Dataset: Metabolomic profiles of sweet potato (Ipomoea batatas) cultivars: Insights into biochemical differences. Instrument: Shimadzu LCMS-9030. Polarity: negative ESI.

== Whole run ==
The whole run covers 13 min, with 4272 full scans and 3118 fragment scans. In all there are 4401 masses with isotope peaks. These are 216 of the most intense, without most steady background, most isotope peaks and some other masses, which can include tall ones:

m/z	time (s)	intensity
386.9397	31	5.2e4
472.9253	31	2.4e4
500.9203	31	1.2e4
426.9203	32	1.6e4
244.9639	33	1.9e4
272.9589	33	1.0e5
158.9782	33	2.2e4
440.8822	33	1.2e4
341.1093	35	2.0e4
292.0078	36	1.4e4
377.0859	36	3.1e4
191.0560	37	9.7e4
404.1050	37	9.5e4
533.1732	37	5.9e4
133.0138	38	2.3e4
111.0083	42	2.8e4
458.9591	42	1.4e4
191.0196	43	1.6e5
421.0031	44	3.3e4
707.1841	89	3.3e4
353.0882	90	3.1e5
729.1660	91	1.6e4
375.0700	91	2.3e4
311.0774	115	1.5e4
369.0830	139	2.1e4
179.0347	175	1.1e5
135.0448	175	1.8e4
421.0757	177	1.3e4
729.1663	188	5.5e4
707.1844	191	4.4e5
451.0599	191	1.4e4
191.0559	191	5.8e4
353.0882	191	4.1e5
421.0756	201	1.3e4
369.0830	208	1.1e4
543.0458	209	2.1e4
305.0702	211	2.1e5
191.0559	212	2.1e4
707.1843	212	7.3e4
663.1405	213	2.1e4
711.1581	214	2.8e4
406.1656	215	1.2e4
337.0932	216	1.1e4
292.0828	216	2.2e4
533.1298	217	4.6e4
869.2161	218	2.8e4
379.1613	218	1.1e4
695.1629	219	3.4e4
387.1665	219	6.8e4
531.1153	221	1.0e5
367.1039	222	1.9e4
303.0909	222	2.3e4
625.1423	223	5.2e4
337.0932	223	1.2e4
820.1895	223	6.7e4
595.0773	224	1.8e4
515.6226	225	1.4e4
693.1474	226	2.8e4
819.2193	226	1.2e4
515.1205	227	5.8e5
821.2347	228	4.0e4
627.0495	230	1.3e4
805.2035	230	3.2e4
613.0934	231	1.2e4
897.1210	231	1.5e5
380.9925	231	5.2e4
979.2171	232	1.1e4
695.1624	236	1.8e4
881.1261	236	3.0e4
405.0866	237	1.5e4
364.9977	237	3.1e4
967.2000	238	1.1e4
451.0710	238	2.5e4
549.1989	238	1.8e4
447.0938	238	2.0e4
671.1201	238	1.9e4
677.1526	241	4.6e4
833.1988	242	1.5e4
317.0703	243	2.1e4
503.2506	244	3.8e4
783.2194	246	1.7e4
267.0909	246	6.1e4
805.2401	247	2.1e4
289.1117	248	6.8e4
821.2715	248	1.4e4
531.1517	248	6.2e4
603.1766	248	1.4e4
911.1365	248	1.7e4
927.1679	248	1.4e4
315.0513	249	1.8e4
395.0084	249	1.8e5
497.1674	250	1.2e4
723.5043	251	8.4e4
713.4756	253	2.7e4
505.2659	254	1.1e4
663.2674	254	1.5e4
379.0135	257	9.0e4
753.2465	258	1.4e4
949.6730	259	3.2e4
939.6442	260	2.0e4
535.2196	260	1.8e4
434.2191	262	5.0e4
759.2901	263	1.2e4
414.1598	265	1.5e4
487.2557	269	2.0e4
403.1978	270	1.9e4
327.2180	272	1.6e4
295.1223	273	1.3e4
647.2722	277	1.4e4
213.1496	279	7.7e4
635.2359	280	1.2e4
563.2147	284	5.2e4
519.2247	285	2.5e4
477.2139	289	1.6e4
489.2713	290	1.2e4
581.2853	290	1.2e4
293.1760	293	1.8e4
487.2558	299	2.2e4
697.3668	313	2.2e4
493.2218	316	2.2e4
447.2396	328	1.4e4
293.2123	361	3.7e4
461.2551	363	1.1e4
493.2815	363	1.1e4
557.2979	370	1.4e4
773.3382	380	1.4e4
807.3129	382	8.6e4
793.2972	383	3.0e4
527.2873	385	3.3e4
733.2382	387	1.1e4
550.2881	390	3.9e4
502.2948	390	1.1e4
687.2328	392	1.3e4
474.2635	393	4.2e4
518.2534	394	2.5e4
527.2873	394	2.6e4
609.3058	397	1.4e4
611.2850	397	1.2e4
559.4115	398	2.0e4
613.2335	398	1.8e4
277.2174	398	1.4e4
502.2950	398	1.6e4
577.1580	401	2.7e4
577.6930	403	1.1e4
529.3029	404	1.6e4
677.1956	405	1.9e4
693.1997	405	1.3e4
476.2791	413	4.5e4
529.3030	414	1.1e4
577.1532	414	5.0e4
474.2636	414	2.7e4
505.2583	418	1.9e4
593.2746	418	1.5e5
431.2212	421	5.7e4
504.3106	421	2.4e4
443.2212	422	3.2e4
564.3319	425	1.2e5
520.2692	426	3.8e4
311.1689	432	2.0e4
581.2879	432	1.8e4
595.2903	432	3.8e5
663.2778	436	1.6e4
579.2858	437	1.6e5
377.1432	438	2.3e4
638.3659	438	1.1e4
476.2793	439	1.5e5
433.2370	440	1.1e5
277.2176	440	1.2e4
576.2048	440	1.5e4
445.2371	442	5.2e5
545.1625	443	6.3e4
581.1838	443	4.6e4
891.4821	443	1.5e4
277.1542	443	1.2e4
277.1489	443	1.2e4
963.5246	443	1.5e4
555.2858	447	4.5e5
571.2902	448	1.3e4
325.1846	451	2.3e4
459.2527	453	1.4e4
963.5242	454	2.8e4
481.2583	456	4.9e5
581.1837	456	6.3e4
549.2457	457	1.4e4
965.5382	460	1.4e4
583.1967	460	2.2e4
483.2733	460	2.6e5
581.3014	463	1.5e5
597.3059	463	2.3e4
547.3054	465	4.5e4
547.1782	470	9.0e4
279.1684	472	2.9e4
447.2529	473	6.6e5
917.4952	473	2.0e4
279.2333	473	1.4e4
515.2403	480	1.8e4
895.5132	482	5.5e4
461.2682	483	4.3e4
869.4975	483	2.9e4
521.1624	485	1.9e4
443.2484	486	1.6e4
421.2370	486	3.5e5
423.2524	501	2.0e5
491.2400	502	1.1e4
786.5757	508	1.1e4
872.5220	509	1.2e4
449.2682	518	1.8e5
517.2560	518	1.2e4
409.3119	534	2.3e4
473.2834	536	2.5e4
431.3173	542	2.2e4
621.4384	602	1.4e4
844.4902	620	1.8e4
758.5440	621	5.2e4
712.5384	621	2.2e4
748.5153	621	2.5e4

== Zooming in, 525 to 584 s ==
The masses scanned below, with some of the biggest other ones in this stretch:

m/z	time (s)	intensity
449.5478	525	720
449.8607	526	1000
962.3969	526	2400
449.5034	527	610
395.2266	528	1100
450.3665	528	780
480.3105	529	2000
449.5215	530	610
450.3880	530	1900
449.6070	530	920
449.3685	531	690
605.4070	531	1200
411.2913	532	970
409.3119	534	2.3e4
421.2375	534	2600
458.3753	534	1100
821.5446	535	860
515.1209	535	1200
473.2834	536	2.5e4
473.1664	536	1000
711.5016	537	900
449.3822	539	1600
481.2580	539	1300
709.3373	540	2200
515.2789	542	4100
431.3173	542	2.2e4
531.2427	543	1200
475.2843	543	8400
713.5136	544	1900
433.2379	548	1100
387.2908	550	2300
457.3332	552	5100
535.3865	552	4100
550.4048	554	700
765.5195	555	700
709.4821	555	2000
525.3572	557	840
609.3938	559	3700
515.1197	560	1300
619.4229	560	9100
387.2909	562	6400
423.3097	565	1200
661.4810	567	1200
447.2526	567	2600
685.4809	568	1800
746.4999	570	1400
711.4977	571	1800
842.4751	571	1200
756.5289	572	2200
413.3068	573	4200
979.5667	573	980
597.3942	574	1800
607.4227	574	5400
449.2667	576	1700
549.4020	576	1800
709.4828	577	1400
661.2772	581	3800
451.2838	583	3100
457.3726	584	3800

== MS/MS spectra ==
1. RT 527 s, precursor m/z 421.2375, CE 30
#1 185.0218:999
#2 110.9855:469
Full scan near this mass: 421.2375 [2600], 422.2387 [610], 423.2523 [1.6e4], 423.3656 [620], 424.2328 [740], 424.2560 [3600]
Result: C20H38O7P-; most likely C20H39O7P as [M-H]-. No structure assigned. Confidence 0.83. Likely class: Glycerophospholipids.
Candidates for C20H39O7P [M-H]-, with the chance of each:
  CCCCCCC=CCCCCCCCC(=O)OCC(O)COP(=O)(O)OC (in silico): 0.14
  not listed: 0.86
Peaks:
  185.0218 C4H10O6P-
  110.9855 CH4O4P-

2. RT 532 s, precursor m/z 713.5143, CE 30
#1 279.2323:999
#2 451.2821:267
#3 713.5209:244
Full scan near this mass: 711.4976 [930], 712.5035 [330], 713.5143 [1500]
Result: Probably PA 37:2, C40H75O8P, as [M-H]-. Confidence 0.72.
Peaks:
  451.2821 C22H44O7P-
  279.2323 C18H31O2-

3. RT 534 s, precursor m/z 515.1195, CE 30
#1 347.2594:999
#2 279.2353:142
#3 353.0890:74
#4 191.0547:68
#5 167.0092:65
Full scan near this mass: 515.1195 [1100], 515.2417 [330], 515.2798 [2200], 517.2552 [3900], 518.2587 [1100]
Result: The ion is C25H23O12-. This scan alone may not settle the call. Much of the strong signal is not assigned to this ion. The spectrum may be mixed.

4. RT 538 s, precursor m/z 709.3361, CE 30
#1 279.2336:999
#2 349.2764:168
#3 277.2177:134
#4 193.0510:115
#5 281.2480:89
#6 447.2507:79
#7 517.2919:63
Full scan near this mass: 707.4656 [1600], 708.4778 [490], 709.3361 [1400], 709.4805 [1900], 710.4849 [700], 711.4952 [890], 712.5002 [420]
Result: Tentative formulas, best first: C38H49N2O11- 0.21. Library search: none. The spectrum may be mixed.

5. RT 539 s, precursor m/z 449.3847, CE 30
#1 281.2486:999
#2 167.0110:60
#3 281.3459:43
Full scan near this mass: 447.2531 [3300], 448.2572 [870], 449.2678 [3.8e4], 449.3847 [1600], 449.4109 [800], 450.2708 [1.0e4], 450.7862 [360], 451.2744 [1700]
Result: Tentative formulas, best first: C25H53O6- 0.10. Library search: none. The spectrum may be mixed.

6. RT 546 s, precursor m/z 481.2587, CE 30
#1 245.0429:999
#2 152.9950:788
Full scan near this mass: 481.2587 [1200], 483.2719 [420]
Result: C22H42O9P-; most likely C22H43O9P as [M-H]-. No structure assigned. Confidence 0.82. Likely class: Glycerophospholipids.
Peaks:
  245.0429 C6H14O8P-
  152.9950 C3H6O5P-

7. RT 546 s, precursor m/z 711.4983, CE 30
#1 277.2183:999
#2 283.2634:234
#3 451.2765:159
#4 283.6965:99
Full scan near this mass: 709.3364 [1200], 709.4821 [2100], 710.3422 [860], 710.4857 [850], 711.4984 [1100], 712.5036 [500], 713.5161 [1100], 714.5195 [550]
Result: The ion is C40H72O8P-.

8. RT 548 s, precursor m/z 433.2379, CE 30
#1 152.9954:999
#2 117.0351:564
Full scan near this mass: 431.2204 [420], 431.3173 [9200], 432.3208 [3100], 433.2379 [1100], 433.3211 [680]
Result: Ion formula probably C21H38O7P-. This scan alone may not settle the call. Confidence 0.70.
Peaks:
  152.9954 C3H6O5P-
  117.0351 C8H5O-

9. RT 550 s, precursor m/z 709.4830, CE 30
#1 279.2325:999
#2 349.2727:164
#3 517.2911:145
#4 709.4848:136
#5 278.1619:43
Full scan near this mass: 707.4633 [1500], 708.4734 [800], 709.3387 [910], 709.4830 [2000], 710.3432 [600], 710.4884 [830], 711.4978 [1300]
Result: C40H70O8P-; most likely C40H71O8P as [M-H]-. No structure assigned. Confidence 0.81. Likely class: Glycerophospholipids.
Candidates for C40H71O8P [M-H]-, with the chance of each:
  CCCCC=CCC=CCCCCCCCC(=O)OCC(COP(=O)(O)OCC)OC(=O)CCCCCCCC=CCC=CCCCCC: 0.24
  CCCCCC=CCC=CCCCCCCCC(=O)OCC(COP(=O)(O)OC)OC(=O)CCCCCCCC=CCC=CCCCCC: 0.06
  CCCC=CCC=CCCCCCCCC(=O)OCC(COP(=O)(O)OCCC)OC(=O)CCCCCCCC=CCC=CCCCCC: 0.04
  not listed: 0.66
Peaks:
  709.4848 C40H70O8P- (precursor)
  517.2911 C26H46O8P- (loss of C14H24)
  279.2325 C18H31O2-

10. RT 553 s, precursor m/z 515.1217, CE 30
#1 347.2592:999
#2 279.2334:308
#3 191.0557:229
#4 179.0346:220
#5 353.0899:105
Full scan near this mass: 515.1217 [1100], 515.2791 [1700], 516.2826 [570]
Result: The ion is C25H23O12-. Much of the strong signal is not assigned to this ion. The spectrum may be mixed.

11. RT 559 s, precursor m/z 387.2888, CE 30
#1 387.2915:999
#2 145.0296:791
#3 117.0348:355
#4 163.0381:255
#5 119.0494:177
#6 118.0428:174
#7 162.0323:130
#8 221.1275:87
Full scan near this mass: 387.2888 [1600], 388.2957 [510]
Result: Likely Hexadecyl 3-(4-hydroxyphenyl)prop-2-enoate, CCCCCCCCCCCCCCCCOC(=O)C=Cc1ccc(O)cc1 or a close isomer (C25H40O3, [M-H]-). Confidence 0.73. Likely class: Cinnamic acids and derivatives.
Peaks:
  387.2915 C25H39O3- (precursor)
  162.0323 C9H6O3-•
  145.0296 C9H5O2-
  119.0494 C8H7O-
  118.0428 C8H6O-•
  117.0348 C8H5O-

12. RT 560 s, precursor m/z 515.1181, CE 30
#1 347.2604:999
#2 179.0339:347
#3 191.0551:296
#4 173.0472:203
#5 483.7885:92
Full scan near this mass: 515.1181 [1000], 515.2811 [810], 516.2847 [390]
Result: The ion is C25H23O12-. Much of the strong signal is not assigned to this ion.

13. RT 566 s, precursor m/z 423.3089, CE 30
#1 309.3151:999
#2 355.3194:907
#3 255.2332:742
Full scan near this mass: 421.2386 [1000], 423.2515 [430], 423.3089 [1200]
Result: Ion formula probably C23H44NaO5-. This ion alone may not settle the call. Confidence 0.64.
Peaks:
  309.3151 C21H41O- (loss of C2H3NaO4)
  255.2332 C16H31O2- (loss of C7H13NaO3)

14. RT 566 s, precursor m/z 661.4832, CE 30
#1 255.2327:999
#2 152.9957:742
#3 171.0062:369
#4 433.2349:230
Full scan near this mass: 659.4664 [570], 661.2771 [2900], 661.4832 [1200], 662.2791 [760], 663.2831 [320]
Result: C36H70O8P-; most likely C36H71O8P as [M-H]-. No structure assigned. Confidence 0.87. The spectrum may be mixed.
Peaks:
  433.2349 C21H38O7P-
  255.2327 C16H31O2-
  171.0062 C3H8O6P-
  152.9957 C3H6O5P-

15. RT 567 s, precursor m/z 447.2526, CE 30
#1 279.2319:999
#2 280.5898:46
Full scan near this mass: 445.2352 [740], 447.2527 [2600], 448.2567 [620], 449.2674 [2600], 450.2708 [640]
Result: Tentatively CCCCCC=CCC=CCCCCCCCC(=O)OCC(O)COP(=O)(O)OC or a related isomer (C22H41O7P, [M-H]-). Confidence 0.51. Likely class: Glycerophospholipids. This scan alone may not settle the call.
Peaks:
  279.2319 C18H31O2- (loss of C4H9O5P)

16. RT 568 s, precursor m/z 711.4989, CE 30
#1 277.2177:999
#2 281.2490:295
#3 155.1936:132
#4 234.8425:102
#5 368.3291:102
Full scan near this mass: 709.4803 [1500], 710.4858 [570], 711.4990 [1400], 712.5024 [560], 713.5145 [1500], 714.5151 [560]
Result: Tentatively the lipid PA 37:3 (C40H73O8P, [M-H]-). Confidence 0.53.
Peaks:
  281.2490 C18H33O2-
  277.2177 C18H29O2-

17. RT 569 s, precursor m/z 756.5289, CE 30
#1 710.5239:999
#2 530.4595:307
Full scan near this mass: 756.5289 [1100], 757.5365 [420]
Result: Ion formula probably C41H74NO11-.

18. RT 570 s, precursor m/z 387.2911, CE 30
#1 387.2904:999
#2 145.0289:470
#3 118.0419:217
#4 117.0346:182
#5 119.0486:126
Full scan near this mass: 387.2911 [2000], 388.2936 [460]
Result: Likely Hexadecyl 3-(4-hydroxyphenyl)prop-2-enoate, CCCCCCCCCCCCCCCCOC(=O)C=Cc1ccc(O)cc1 or a close isomer (C25H40O3, [M-H]-). Confidence 0.73.
Peaks:
  387.2904 C25H39O3- (precursor)
  145.0289 C9H5O2-
  118.0419 C8H6O-•
  117.0346 C8H5O-

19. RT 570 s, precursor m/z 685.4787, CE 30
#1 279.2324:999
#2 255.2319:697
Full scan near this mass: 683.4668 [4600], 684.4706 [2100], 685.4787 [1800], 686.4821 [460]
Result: C38H70O8P-; most likely C38H71O8P as [M-H]-. No structure assigned. Confidence 0.98. Likely class: Glycerophospholipids.
Peaks:
  279.2324 C18H31O2-
  255.2319 C16H31O2-

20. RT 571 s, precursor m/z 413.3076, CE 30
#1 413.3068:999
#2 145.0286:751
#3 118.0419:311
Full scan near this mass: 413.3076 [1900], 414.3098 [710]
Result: C27H41O3-; most likely C27H42O3 as [M-H]-. No structure assigned. Confidence 0.87. Likely class: Cinnamic acids and derivatives.
Candidates for C27H42O3 [M-H]-, with the chance of each:
  [(Z)-octadec-9-enyl] (E)-3-(4-hydroxyphenyl)prop-2-enoate, CCCCCCCCC=CCCCCCCCCOC(=O)C=Cc1ccc(O)cc1: 0.13
  not listed: 0.87
Peaks:
  413.3068 C27H41O3- (precursor)
  145.0286 C9H5O2-
  118.0419 C8H6O-•

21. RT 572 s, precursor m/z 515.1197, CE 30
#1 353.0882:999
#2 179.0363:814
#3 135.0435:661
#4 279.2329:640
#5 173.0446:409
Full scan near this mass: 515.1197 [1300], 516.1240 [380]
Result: [M-H]- of C25H24O12: Isochlorogenic acid A, O=C(C=Cc1ccc(O)c(O)c1)OC1CC(O)(C(=O)O)CC(OC(=O)C=Cc2ccc(O)c(O)c2)C1O, or an isomer much like it.

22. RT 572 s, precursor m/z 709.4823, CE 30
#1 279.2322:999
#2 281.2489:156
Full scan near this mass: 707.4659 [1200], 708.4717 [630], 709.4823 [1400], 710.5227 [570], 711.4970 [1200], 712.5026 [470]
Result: C40H70O8P-; most likely C40H71O8P as [M-H]-. No structure assigned. Confidence 0.99. Likely class: Glycerophospholipids.
Candidates for C40H71O8P [M-H]-, with the chance of each:
  CCC=CCC=CCC=CCCCCCCCC(=O)OC(COC(=O)CCCCCCCC=CCCCCCCCC)COP(=O)(O)OC: 0.25
  CCC=CCC=CCC=CCCCCCCCCCC(=O)OC(COC(=O)CCCCCCCC=CCCCCCC)COP(=O)(O)OC: 0.07
  CCCCC=CCC=CCCCCCCCC(=O)OCC(COP(=O)(O)OCC)OC(=O)CCCCCCCC=CCC=CCCCCC: 0.06
  CCCC=CCC=CCCCCCCCC(=O)OCC(COP(=O)(O)OCCC)OC(=O)CCCCCCCC=CCC=CCCCCC: 0.04
  not listed: 0.58
Peaks:
  281.2489 C18H33O2-
  279.2322 C18H31O2-

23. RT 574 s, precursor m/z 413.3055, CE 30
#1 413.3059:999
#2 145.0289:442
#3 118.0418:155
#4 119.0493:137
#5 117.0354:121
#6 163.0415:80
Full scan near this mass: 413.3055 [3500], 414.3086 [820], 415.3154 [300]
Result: Tentatively [(Z)-octadec-9-enyl] (E)-3-(4-hydroxyphenyl)prop-2-enoate, CCCCCCCCC=CCCCCCCCCOC(=O)C=Cc1ccc(O)cc1 or a related isomer (C27H42O3, [M-H]-). Confidence 0.63. Likely class: Cinnamic acids and derivatives.
Peaks:
  413.3059 C27H41O3- (precursor)
  145.0289 C9H5O2-
  119.0493 C8H7O-
  118.0418 C8H6O-•
  117.0354 C8H5O-

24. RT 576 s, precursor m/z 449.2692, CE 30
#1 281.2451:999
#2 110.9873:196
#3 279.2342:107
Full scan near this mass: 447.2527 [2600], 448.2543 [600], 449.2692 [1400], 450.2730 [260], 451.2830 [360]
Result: The ion is C22H42O7P-. This scan alone may not settle the call.

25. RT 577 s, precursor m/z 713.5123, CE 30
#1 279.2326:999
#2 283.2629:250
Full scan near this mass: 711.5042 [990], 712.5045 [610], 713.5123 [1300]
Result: Lipid PA 37:2 (C40H75O8P, [M-H]-); chains and positions are not fixed. Confidence 0.98.
Peaks:
  283.2629 C18H35O2-
  279.2326 C18H31O2-

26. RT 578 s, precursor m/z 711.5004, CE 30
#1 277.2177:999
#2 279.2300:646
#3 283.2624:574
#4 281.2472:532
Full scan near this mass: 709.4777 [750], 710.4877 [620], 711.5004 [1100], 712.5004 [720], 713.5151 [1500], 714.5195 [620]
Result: Tentatively CCC=CCC=CCC=CCCCCCCCC(=O)OC(COC(=O)CCCCCCCCCCCCCCCCC)COP(=O)(O)OC or a related isomer (C40H73O8P, [M-H]-). Confidence 0.51. Likely class: Glycerophospholipids.
Peaks:
  281.2472 C18H33O2-
  277.2177 C18H29O2-

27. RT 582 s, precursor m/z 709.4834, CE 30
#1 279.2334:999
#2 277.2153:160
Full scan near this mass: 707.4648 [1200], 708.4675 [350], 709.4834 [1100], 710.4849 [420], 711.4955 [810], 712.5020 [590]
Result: C40H70O8P-; most likely C40H71O8P as [M-H]-. No structure assigned. Confidence 0.75. Likely class: Glycerophospholipids. This scan alone may not settle the call.
Candidates for C40H71O8P [M-H]-, with the chance of each:
  CCCCCC=CCC=CCCCCCCCC(=O)OCC(COP(=O)(O)OC)OC(=O)CCCCCCCC=CCC=CCCCCC: 0.23
  CCCCC=CCC=CCCCCCCCC(=O)OCC(COP(=O)(O)OCC)OC(=O)CCCCCCCC=CCC=CCCCCC: 0.11
  CCCC=CCC=CCCCCCCCC(=O)OCC(COP(=O)(O)OCCC)OC(=O)CCCCCCCC=CCC=CCCCCC: 0.04
  not listed: 0.62
Peaks:
  279.2334 C18H31O2-

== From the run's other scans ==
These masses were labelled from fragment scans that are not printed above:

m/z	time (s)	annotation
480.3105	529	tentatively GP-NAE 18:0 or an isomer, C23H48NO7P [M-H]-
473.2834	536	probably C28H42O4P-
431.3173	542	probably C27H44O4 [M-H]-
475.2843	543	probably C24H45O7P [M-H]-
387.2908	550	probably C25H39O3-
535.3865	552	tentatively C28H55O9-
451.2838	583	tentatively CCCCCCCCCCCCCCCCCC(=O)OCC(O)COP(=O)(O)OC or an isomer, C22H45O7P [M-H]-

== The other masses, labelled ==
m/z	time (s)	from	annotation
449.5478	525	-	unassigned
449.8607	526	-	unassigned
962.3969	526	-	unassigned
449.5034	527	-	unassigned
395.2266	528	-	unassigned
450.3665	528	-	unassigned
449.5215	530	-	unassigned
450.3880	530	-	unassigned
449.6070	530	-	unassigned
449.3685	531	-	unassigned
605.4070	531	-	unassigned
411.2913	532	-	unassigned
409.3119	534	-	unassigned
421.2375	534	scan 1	probably C20H39O7P [M-H]-
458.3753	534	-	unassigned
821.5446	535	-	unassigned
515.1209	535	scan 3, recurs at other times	probably C25H23O12- (the spectrum may be mixed) (perhaps background, or a peak's tail)
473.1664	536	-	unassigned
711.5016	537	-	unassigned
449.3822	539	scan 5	unassigned
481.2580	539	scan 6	probably C22H43O9P [M-H]-
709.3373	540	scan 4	unassigned
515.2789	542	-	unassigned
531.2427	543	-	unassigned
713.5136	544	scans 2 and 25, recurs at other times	likely PA 37:2, C40H75O8P [M-H]- (perhaps background, or a peak's tail)
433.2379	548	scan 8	tentatively C21H38O7P-
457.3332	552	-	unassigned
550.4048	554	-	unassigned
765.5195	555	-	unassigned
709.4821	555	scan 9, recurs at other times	probably C40H71O8P [M-H]- (perhaps background, or a peak's tail)
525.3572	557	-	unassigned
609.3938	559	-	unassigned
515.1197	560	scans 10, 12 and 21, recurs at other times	likely Isochlorogenic acid A or an isomer, C25H24O12 [M-H]- (perhaps background, or a peak's tail)
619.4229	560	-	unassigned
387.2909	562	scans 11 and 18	likely Hexadecyl 3-(4-hydroxyphenyl)prop-2-enoate or an isomer, C25H40O3 [M-H]-
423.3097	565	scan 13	tentatively C23H44NaO5-
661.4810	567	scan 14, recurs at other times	probably C36H71O8P [M-H]- (the spectrum may be mixed) (perhaps background, or a peak's tail)
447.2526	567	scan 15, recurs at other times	tentatively CCCCCC=CCC=CCCCCCCCC(=O)OCC(O)COP(=O)(O)OC or an isomer, C22H41O7P [M-H]- (perhaps background, or a peak's tail)
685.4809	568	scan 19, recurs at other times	probably C38H71O8P [M-H]- (perhaps background, or a peak's tail)
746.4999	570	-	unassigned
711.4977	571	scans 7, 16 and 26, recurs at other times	tentatively PA 37:3, C40H73O8P [M-H]- (perhaps background, or a peak's tail)
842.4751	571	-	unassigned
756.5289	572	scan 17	tentatively C41H74NO11-
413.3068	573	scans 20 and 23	tentatively [(Z)-octadec-9-enyl] (E)-3-(4-hydroxyphenyl)prop-2-enoate or an isomer, C27H42O3 [M-H]-
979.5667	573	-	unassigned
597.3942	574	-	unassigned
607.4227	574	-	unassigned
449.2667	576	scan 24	probably C22H42O7P-
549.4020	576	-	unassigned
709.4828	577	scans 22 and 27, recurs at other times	probably C40H71O8P [M-H]- (perhaps background, or a peak's tail)
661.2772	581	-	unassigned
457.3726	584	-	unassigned